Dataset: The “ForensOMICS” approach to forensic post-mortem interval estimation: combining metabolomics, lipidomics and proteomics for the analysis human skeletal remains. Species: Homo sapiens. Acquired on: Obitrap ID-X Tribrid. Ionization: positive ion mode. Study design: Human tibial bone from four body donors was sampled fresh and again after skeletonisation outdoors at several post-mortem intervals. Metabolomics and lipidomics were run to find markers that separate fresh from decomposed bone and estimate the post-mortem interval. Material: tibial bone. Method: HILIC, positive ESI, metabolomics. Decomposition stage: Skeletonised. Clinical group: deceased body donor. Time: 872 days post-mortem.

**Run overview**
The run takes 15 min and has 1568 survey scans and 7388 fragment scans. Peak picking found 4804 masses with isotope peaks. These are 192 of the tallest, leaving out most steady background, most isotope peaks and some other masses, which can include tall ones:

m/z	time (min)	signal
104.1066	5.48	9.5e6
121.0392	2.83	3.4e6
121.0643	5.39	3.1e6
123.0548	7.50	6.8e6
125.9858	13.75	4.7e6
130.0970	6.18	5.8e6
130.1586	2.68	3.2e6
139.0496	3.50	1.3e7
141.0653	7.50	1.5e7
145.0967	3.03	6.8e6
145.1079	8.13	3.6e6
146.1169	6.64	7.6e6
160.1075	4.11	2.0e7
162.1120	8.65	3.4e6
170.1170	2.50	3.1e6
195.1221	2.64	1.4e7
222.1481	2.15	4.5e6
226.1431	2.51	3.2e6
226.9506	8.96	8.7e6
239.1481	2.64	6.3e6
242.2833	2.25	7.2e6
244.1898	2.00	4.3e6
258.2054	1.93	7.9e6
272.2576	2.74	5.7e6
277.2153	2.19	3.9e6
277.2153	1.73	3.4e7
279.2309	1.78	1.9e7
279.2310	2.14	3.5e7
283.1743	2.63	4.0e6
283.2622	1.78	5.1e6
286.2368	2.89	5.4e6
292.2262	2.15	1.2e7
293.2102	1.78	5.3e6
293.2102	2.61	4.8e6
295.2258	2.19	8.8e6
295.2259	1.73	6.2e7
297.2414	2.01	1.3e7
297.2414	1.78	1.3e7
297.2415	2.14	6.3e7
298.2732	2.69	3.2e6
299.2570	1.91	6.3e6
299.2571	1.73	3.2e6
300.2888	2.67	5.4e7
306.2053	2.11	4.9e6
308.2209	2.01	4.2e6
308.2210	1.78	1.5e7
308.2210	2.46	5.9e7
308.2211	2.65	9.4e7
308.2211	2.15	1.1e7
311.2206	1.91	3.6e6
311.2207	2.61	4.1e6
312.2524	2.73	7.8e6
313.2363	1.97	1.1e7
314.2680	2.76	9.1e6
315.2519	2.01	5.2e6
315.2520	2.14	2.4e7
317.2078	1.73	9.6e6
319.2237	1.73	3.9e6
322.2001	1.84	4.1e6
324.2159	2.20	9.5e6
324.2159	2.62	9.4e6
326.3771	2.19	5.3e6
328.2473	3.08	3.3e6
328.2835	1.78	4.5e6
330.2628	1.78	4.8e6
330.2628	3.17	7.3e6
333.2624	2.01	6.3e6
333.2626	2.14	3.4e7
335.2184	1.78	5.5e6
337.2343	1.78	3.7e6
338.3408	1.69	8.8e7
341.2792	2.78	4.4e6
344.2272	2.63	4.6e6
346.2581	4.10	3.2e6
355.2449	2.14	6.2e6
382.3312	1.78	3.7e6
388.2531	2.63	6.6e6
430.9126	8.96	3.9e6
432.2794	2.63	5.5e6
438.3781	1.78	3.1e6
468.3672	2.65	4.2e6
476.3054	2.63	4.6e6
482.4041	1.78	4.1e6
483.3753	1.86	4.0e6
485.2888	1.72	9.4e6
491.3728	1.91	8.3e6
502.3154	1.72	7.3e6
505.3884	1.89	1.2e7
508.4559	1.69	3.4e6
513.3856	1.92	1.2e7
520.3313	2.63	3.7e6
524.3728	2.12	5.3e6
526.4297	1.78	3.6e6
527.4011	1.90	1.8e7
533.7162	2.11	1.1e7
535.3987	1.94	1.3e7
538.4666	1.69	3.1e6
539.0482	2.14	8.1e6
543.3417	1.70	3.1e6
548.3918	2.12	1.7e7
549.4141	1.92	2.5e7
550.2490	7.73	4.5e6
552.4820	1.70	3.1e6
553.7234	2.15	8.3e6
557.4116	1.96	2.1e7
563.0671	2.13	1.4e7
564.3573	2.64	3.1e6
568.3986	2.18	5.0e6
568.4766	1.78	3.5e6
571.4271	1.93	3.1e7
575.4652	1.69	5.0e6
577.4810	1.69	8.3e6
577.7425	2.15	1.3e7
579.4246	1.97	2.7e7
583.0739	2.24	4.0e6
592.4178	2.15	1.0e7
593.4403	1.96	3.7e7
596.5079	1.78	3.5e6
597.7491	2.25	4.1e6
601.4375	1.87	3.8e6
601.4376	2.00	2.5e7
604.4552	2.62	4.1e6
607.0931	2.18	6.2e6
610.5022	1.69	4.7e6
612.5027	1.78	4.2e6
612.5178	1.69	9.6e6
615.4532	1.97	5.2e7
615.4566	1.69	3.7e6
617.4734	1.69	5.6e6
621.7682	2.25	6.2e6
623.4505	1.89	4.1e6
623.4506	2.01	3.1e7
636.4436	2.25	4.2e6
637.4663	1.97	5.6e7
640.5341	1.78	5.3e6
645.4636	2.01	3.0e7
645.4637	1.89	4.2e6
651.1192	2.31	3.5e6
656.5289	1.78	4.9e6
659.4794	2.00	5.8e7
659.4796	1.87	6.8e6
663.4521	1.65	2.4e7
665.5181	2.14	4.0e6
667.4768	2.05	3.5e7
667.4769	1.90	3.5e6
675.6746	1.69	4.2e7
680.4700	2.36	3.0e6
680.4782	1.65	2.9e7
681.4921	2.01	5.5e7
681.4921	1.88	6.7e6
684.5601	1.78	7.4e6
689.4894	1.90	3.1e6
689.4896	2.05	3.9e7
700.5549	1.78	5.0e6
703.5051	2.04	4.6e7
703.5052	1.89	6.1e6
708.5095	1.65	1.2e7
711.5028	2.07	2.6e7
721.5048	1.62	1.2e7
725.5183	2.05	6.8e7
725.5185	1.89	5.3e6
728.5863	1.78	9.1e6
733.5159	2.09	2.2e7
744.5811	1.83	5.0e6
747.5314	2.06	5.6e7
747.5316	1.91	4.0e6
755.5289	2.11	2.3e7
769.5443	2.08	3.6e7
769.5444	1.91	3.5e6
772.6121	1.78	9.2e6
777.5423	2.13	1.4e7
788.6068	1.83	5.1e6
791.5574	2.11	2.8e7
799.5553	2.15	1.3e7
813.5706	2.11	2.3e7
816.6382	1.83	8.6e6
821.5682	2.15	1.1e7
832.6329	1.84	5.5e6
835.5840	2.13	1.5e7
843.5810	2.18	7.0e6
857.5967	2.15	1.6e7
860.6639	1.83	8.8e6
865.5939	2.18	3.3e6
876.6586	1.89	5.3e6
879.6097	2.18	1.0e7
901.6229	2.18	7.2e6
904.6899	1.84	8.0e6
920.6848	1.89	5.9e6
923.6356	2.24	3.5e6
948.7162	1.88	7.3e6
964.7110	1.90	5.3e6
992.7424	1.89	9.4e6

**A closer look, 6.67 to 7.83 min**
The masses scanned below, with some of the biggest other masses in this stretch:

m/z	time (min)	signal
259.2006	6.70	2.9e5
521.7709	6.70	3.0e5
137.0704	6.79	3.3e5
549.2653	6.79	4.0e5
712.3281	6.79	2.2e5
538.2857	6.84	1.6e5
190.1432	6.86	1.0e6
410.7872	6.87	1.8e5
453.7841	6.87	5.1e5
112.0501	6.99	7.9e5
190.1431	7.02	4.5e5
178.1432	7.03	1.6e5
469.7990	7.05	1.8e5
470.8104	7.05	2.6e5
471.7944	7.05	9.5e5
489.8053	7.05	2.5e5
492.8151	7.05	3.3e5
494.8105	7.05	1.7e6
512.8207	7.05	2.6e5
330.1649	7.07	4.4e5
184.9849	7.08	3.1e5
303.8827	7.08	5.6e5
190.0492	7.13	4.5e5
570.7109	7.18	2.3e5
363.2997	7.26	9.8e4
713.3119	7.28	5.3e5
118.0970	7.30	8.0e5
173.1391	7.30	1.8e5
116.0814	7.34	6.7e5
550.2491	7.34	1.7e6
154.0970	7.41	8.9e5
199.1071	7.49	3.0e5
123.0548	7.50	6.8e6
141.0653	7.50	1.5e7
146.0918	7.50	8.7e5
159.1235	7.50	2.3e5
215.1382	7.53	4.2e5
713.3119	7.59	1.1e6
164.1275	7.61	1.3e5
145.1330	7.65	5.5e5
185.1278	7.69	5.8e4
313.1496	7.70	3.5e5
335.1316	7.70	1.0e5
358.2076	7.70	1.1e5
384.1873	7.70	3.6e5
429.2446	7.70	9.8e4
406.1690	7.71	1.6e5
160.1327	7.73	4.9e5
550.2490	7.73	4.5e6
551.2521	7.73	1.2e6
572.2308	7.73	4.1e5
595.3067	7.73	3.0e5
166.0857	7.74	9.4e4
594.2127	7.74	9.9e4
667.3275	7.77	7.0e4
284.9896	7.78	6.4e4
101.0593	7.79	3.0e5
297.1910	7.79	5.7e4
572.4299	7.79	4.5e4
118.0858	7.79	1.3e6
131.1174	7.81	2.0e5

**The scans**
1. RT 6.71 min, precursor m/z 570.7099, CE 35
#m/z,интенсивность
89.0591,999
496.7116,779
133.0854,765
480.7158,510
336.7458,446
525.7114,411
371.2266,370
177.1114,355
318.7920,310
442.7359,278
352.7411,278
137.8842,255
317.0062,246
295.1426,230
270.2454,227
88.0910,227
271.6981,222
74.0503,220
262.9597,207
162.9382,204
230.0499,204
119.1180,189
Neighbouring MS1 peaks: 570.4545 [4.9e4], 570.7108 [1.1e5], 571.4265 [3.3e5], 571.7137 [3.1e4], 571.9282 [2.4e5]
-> Likely inorganic or metal-containing ion. This scan alone may not settle the call.

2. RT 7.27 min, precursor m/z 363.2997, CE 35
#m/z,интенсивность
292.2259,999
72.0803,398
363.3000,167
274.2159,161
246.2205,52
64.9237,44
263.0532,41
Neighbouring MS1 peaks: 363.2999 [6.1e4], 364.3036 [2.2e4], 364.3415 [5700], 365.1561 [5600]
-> Ion formula C22H39N2O2+; adduct and structure open.
Fragment ions: m/z 72.0803 C4H10N+; m/z 246.2205 C17H28N+; m/z 274.2159 C18H28NO+ (C4H11NO lost); m/z 292.2259 C18H30NO2+ (C4H9N lost); m/z 363.3000 precursor

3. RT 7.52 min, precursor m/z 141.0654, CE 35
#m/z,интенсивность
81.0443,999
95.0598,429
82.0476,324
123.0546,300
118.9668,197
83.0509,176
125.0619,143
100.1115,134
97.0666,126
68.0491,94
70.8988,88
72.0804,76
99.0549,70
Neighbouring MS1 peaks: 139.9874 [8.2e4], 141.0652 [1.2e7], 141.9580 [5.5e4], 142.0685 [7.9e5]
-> [M+H]+ of C6H8N2O2, probably imidazole propionate, O=C(O)CCc1c[nH]cn1. Another ion of the same compound would help confirm this.
Fragment ions: m/z 68.0491 C4H6N+ (C2H3NO2 lost); m/z 81.0443 C4H5N2+ (piece *Cc1c[nH]cn1); m/z 95.0598 C5H7N2+ (CH2O2 lost); m/z 99.0549 C4H7N2O+ (C2H2O lost); m/z 123.0546 C6H7N2O+ (H2O lost)

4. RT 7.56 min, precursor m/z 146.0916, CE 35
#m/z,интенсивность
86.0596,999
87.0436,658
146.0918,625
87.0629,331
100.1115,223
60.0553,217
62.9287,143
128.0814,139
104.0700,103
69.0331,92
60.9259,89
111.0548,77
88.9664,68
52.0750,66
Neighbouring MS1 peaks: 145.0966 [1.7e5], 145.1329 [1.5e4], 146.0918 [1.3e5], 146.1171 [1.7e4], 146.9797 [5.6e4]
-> C5H12N3O2+; most likely C5H11N3O2 as [M+H]+. No structure assigned.
Candidates for C5H11N3O2 [M+H]+, with the chance of each: 40% 4-guanidinobutanoic acid, NC(N)=NCCCC(=O)O; 9% 4-(hydrazinylmethylideneamino)butanoic acid, NN=CNCCCC(=O)O; 51% something else
Fragment ions: m/z 69.0331 C4H5O+ (CH7N3O lost); m/z 86.0596 C4H8NO+ (CH4N2O lost); m/z 87.0436 C4H7O2+ (CH5N3 lost); m/z 104.0700 C4H10NO2+ (CH2N2 lost); m/z 111.0548 C5H7N2O+ (H2O + NH3 lost); m/z 128.0814 C5H10N3O+ (H2O lost); m/z 146.0918 precursor

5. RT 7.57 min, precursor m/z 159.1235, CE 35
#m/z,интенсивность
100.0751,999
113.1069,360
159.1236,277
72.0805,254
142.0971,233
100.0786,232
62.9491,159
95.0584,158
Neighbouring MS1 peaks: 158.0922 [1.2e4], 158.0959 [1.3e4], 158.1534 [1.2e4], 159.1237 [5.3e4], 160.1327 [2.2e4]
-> C6H15N4O+; most likely C6H14N4O as [M+H]+. No structure assigned.
Candidates for C6H14N4O [M+H]+, with the chance of each: 6% N-[3-(diaminomethylideneamino)propyl]acetamide, CC(=O)NCCCN=C(N)N; 4% 2-[(4S)-4-amino-5-oxopentyl]guanidine, N=C(N)NCCCC(N)C=O; 3% CN(C=O)CCCN=C(N)N (in silico); 3% N-[4-(diaminomethylideneamino)butyl]formamide, N=C(N)NCCCCNC=O (in silico); 84% something else
Fragment ions: m/z 72.0805 C4H10N+ (C2H5N3O lost); m/z 100.0751 C5H10NO+ (CH5N3 lost); m/z 142.0971 C6H12N3O+ (NH3 lost); m/z 159.1236 precursor

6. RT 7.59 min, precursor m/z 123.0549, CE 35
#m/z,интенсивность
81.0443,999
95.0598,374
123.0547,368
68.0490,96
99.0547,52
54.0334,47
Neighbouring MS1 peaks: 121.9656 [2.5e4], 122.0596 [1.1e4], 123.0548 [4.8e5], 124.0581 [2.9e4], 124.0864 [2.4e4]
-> Appears at about the same time as scan 3, and the two masses fit one molecule, C6H8N2O2, as [M+H]+ there and [M+H-H2O]+ here. The ion is then C6H7N2O+.
Fragment ions: m/z 54.0334 C3H4N+ (C3H3NO lost); m/z 68.0490 C4H6N+ (C2HNO lost); m/z 81.0443 C4H5N2+ (C2H2O lost); m/z 95.0598 C5H7N2+ (CO lost); m/z 123.0547 precursor

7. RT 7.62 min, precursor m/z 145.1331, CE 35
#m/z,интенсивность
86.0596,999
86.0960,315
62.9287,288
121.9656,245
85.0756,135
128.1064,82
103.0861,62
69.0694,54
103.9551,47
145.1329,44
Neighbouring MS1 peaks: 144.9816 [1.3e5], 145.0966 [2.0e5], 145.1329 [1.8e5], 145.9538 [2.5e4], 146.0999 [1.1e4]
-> C7H17N2O+; most likely C7H16N2O as [M+H]+. No structure assigned.
Fragment ions: m/z 69.0694 C5H9+ (C2H8N2O lost); m/z 85.0756 C4H9N2+ (C3H8O lost); m/z 86.0596 C4H8NO+ (C3H9N lost); m/z 86.0960 C5H12N+ (C2H5NO lost); m/z 103.0861 C4H11N2O+ (C3H6 lost); m/z 128.1064 C7H14NO+ (NH3 lost); m/z 145.1329 precursor

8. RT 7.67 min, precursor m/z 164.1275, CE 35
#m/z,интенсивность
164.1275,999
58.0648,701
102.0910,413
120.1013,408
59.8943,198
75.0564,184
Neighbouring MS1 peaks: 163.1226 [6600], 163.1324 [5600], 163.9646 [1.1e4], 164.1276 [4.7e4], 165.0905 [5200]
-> Ion formula C7H18NO3+; adduct and structure open.
Candidates, with the chance of each: 6% tris(2-hydroxyethyl)-methylazanium, C[N+](CCO)(CCO)CCO as [M]+; 4% 1-(dimethylamino)-3-(1-hydroxyethoxy)propan-2-ol, CC(O)OCC(O)CN(C)C as [M+H]+; 90% something else
Fragment ions: m/z 58.0648 C3H8N+; m/z 102.0910 C5H12NO+ (C2H6O2 lost); m/z 120.1013 C5H14NO2+ (C2H4O lost); m/z 164.1275 precursor

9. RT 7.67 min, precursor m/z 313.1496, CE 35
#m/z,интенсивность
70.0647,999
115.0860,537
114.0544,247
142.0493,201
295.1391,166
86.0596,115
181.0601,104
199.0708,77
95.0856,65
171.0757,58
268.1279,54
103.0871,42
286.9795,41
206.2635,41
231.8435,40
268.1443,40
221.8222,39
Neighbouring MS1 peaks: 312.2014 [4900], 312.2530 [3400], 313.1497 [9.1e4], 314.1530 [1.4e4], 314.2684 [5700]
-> Ion formula C13H21N4O5+; adduct and structure open. Class: Carboxylic acids and derivatives.
Fragment ions: m/z 70.0647 C4H8N+; m/z 86.0596 C4H8NO+; m/z 95.0856 C7H11+; m/z 114.0544 C5H8NO2+; m/z 115.0860 C5H11N2O+; m/z 142.0493 C6H8NO3+; m/z 171.0757 C7H11N2O3+; m/z 181.0601 C8H9N2O3+; m/z 199.0708 C8H11N2O4+; m/z 268.1279 C12H18N3O4+ (CH3NO lost); m/z 295.1391 C13H19N4O4+ (H2O lost)

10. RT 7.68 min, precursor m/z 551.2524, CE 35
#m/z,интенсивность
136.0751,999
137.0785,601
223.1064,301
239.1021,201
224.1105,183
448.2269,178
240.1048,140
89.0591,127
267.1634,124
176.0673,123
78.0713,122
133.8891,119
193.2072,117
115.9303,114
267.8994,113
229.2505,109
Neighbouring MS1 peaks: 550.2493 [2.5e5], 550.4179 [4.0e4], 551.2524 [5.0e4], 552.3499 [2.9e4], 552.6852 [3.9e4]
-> C25H36N5O9+; most likely C25H35N5O9 as [M+H]+. No structure assigned. Class: Polypeptides. The selected precursor is its M+1 isotope peak.

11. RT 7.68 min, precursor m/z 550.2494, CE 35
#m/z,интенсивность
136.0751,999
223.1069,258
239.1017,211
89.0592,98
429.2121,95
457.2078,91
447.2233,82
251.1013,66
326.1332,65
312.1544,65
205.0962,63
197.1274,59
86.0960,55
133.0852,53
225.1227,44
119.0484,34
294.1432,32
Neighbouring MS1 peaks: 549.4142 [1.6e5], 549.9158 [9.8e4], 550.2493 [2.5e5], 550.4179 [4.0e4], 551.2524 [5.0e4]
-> C25H36N5O9+; most likely C25H35N5O9 as [M+H]+. No structure assigned.
Candidates for C25H35N5O9 [M+H]+, with the chance of each: 12% CC(C)CC(NC(=O)C1CCC(=O)N1)C(=O)NC(CO)C(=O)NC(Cc1ccc(O)cc1)C(=O)NCC(=O)O (in silico); 4% CCC(C)C(NC(=O)C1CCC(=O)N1)C(=O)NC(CO)C(=O)NC(Cc1ccc(O)cc1)C(=O)NCC(=O)O (in silico); 84% something else
Fragment ions: m/z 86.0960 C5H12N+; m/z 89.0592 C4H9O2+; m/z 133.0852 C6H13O3+; m/z 136.0751 C8H10NO+; m/z 197.1274 C10H17N2O2+; m/z 205.0962 C11H13N2O2+; m/z 223.1069 C11H15N2O3+; m/z 225.1227 C11H17N2O3+; m/z 239.1017 C11H15N2O4+; m/z 251.1013 C12H15N2O4+; m/z 312.1544 C14H22N3O5+; m/z 326.1332 C14H20N3O6+

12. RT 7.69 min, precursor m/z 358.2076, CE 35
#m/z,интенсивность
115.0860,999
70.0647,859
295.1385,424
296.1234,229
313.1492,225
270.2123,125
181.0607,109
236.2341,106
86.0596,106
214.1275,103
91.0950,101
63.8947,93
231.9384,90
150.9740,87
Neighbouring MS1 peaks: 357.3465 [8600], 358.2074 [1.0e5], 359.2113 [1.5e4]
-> Ion formula probably C15H28N5O5+. This scan alone may not settle the call.
Fragment ions: m/z 70.0647 C4H8N+; m/z 86.0596 C4H8NO+; m/z 115.0860 C5H11N2O+; m/z 181.0607 C8H9N2O3+; m/z 295.1385 C13H19N4O4+; m/z 313.1492 C13H21N4O5+ (C2H7N lost)

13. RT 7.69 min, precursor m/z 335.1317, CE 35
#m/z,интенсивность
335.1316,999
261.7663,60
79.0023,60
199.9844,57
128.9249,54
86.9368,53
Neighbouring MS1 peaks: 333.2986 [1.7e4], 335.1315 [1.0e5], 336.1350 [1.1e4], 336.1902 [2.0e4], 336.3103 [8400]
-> Ion formula C13H20N4NaO5+; adduct and structure open. This scan alone may not settle the call.

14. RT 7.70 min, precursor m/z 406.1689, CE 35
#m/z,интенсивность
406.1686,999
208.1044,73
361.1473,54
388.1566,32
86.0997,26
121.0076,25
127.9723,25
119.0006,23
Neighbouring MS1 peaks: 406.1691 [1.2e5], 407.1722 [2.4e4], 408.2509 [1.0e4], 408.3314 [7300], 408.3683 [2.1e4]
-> C16H25N5NaO6+; most likely C16H25N5O6 as [M+Na]+. No structure assigned. Another ion of the same compound would help confirm this.
Fragment ions: m/z 208.1044 C8H15N3NaO2+; m/z 361.1473 C15H22N4NaO5+ (CH3NO lost); m/z 388.1566 C16H23N5NaO5+ (H2O lost); m/z 406.1686 precursor

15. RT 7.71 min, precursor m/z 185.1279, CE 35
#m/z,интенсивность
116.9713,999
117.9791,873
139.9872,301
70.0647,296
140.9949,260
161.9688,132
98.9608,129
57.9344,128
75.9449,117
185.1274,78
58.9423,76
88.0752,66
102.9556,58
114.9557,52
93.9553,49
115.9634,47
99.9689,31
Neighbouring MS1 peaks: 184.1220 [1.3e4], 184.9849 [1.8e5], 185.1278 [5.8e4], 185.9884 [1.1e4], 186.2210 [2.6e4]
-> C9H17N2O2+; most likely C9H16N2O2 as [M+H]+. No structure assigned. Much of the strong signal is not assigned to this ion. The spectrum may be mixed.

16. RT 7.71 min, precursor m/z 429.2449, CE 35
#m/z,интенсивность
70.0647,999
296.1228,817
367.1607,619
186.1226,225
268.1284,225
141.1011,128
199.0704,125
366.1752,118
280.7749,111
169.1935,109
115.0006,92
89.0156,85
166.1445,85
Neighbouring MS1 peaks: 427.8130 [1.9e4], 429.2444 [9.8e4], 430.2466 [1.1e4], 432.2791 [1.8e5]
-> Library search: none. No confident formula.

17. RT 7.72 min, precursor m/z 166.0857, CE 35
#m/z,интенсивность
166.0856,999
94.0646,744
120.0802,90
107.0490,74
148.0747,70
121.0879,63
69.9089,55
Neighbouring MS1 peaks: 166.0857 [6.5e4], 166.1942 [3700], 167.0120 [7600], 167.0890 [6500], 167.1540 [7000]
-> C9H12NO2+; most likely C9H11NO2 as [M+H]+. No structure assigned.
Candidates for C9H11NO2 [M+H]+, with the chance of each: 21% 2-Hydroxy-N-phenylpropanamide, CC(O)C(=O)Nc1ccccc1; 79% something else
Fragment ions: m/z 94.0646 C6H8N+ (C3H4O2 lost); m/z 107.0490 C7H7O+ (C2H5NO lost); m/z 120.0802 C8H10N+ (CH2O2 lost); m/z 148.0747 C9H10NO+ (H2O lost); m/z 166.0856 precursor

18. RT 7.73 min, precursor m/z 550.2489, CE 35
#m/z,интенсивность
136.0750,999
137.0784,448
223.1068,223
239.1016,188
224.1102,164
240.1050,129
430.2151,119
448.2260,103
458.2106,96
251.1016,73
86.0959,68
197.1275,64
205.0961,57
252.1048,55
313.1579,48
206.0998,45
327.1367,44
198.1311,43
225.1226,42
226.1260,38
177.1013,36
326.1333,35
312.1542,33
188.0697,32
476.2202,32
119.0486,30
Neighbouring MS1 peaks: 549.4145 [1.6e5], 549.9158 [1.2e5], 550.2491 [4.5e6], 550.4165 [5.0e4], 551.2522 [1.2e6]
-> C25H36N5O9+; most likely C25H35N5O9 as [M+H]+. No structure assigned.
Fragment ions: m/z 86.0959 C5H12N+; m/z 136.0750 C8H10NO+; m/z 197.1275 C10H17N2O2+; m/z 205.0961 C11H13N2O2+; m/z 223.1068 C11H15N2O3+; m/z 225.1226 C11H17N2O3+; m/z 239.1016 C11H15N2O4+; m/z 251.1016 C12H15N2O4+; m/z 430.2151 C19H32N3O8+; m/z 458.2106 C20H32N3O9+ (C5H4N2 lost)

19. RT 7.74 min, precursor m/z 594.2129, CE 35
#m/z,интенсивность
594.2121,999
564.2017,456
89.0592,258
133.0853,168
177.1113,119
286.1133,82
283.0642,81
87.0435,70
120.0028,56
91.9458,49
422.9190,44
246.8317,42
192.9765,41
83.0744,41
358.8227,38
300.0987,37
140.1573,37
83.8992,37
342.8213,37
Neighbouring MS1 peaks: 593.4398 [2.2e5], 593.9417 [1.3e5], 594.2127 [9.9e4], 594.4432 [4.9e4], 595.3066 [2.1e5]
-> Appears at about the same time as scan 11, and the two masses fit one molecule, C25H35N5O9, as [M+H]+ there and [M+2Na-H]+ here. From this scan alone: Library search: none. No confident formula. Losses from the precursor: CH2O to 564.2017. The spectrum may be mixed.

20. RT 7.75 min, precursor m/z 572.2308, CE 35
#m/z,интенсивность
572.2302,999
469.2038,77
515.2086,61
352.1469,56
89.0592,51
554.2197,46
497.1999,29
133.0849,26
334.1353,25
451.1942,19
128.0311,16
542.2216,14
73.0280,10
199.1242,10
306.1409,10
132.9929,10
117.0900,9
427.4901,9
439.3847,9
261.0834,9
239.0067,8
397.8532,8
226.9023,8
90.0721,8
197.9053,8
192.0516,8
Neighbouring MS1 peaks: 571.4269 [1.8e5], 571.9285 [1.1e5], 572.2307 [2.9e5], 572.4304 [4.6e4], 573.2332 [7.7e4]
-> Appears at about the same time as scan 11, and the two masses fit one molecule, C25H35N5O9, as [M+H]+ there and [M+Na]+ here. That would make the ion C25H35N5NaO9+.
Fragment ions: m/z 73.0280 C3H5O2+; m/z 89.0592 C4H9O2+; m/z 117.0900 C6H13O2+; m/z 128.0311 C3H7NNaO3+; m/z 133.0849 C6H13O3+; m/z 261.0834 C11H14N2NaO4+; m/z 306.1409 C13H21N3NaO4+; m/z 334.1353 C14H21N3NaO5+; m/z 352.1469 C14H23N3NaO6+; m/z 469.2038 C22H30N4NaO6+; m/z 497.1999 C25H29N4O7+; m/z 515.2086 C23H32N4NaO8+ (C2H3NO lost); m/z 554.2197 C25H33N5NaO8+ (H2O lost); m/z 572.2302 precursor

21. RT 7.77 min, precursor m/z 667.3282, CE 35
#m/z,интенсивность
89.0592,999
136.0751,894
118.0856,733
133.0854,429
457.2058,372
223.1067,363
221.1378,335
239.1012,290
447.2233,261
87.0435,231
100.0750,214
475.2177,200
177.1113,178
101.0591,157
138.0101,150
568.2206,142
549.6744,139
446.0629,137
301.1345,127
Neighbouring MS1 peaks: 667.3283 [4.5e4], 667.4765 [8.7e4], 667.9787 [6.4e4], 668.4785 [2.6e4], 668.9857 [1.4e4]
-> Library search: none. No confident formula. The spectrum may be mixed.

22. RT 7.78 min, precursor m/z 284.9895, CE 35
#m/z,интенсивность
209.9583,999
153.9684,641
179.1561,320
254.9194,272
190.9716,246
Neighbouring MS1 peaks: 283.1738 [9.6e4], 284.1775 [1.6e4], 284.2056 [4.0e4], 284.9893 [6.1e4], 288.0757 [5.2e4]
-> Likely inorganic or metal-containing ion.

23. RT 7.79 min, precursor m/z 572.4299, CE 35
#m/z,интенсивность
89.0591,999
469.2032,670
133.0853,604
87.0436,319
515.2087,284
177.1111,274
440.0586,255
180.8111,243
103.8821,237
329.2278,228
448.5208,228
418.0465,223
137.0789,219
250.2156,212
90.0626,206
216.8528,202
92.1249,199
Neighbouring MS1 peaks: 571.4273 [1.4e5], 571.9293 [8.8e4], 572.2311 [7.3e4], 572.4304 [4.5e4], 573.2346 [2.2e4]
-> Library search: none. No confident formula. The spectrum may be mixed.

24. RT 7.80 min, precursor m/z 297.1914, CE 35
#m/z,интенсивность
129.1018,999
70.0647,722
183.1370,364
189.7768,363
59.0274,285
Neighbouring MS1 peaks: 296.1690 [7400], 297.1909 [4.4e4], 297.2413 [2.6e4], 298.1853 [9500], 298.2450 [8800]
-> Ion formula probably C14H25N4O3+. This scan alone may not settle the call.
Candidates, with the chance of each: 10% CNC(=O)C1CCCN1C(=O)C1CCCN1C(=O)C(C)N as [M+H]+; 6% Lys-Pro-Ala, CC(NC(=O)C1CCCN1C(=O)C(N)CCCCN)C(=O)O as [M+H-H2O]+; 84% something else
Fragment ions: m/z 70.0647 C4H8N+; m/z 129.1018 C6H13N2O+; m/z 183.1370 C11H19O2+

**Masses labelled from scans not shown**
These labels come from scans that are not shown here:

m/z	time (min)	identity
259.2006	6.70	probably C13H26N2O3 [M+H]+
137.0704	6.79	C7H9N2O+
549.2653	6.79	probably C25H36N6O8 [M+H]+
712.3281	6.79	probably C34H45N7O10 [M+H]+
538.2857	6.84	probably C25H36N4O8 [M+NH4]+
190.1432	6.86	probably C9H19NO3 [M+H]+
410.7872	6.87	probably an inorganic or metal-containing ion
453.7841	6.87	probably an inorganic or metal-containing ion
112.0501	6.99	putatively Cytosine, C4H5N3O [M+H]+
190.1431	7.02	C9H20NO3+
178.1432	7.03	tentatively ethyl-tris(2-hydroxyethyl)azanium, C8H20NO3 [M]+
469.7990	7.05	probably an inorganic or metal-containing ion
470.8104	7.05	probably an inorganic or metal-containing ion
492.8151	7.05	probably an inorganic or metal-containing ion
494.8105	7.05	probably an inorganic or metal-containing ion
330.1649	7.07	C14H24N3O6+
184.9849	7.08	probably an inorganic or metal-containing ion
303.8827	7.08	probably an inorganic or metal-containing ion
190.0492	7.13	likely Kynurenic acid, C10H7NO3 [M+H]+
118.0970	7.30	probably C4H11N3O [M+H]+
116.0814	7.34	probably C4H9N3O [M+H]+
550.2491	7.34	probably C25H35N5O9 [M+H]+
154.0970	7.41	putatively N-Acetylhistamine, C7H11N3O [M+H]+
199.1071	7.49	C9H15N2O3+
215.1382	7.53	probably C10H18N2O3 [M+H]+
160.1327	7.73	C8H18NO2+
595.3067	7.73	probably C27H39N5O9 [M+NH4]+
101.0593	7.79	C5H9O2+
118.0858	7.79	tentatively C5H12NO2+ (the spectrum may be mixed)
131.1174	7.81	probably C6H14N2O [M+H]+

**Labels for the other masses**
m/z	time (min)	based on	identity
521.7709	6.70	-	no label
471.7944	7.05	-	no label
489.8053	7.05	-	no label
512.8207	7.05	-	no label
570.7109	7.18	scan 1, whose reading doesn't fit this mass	no label
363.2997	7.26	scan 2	C22H39N2O2+
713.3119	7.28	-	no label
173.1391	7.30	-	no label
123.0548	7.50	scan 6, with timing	probably [M+H-H2O]+ of the molecule that gives 141.0653 (likely imidazole propionate)
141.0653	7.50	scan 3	likely imidazole propionate, C6H8N2O2 [M+H]+
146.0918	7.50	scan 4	probably C5H11N3O2 [M+H]+
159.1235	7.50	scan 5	probably C6H14N4O [M+H]+
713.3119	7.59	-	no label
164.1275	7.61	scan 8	C7H18NO3+
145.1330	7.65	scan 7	probably C7H16N2O [M+H]+
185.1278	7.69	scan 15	probably C9H16N2O2 [M+H]+ (the spectrum may be mixed)
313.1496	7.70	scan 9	C13H21N4O5+
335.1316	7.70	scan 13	probably C13H20N4NaO5+
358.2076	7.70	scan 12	tentatively C15H28N5O5+
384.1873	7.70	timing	probably [M+H]+ of the molecule that gives 406.1690 (C16H25N5O6)
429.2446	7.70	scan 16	no label
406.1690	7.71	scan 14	probably C16H25N5O6 [M+Na]+
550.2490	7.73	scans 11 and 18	probably C25H35N5O9 [M+H]+
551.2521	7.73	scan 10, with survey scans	probably an isotope peak of 550.2490
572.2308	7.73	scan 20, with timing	probably [M+Na]+ of the molecule that gives 550.2490 (C25H35N5O9)
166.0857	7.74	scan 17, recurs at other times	probably C9H11NO2 [M+H]+ (perhaps background, or a peak's tail)
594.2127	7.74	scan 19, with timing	probably [M+2Na-H]+ of the molecule that gives 550.2490 (C25H35N5O9)
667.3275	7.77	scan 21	no label
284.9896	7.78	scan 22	probably an inorganic or metal-containing ion
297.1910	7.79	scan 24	tentatively C14H25N4O3+
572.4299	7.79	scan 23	no label

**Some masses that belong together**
- At 7.50 min, 2 masses probably come from one molecule, likely imidazole propionate (C6H8N2O2): 141.0653 [M+H]+ and 123.0548 [M+H-H2O]+.
- At 7.71 min, 2 masses probably come from one molecule, C16H25N5O6: 406.1690 [M+Na]+ and 384.1873 [M+H]+.
- At 7.73 min, 3 masses probably come from one molecule, C25H35N5O9: 550.2490 [M+H]+, 572.2308 [M+Na]+ and 594.2127 [M+2Na-H]+.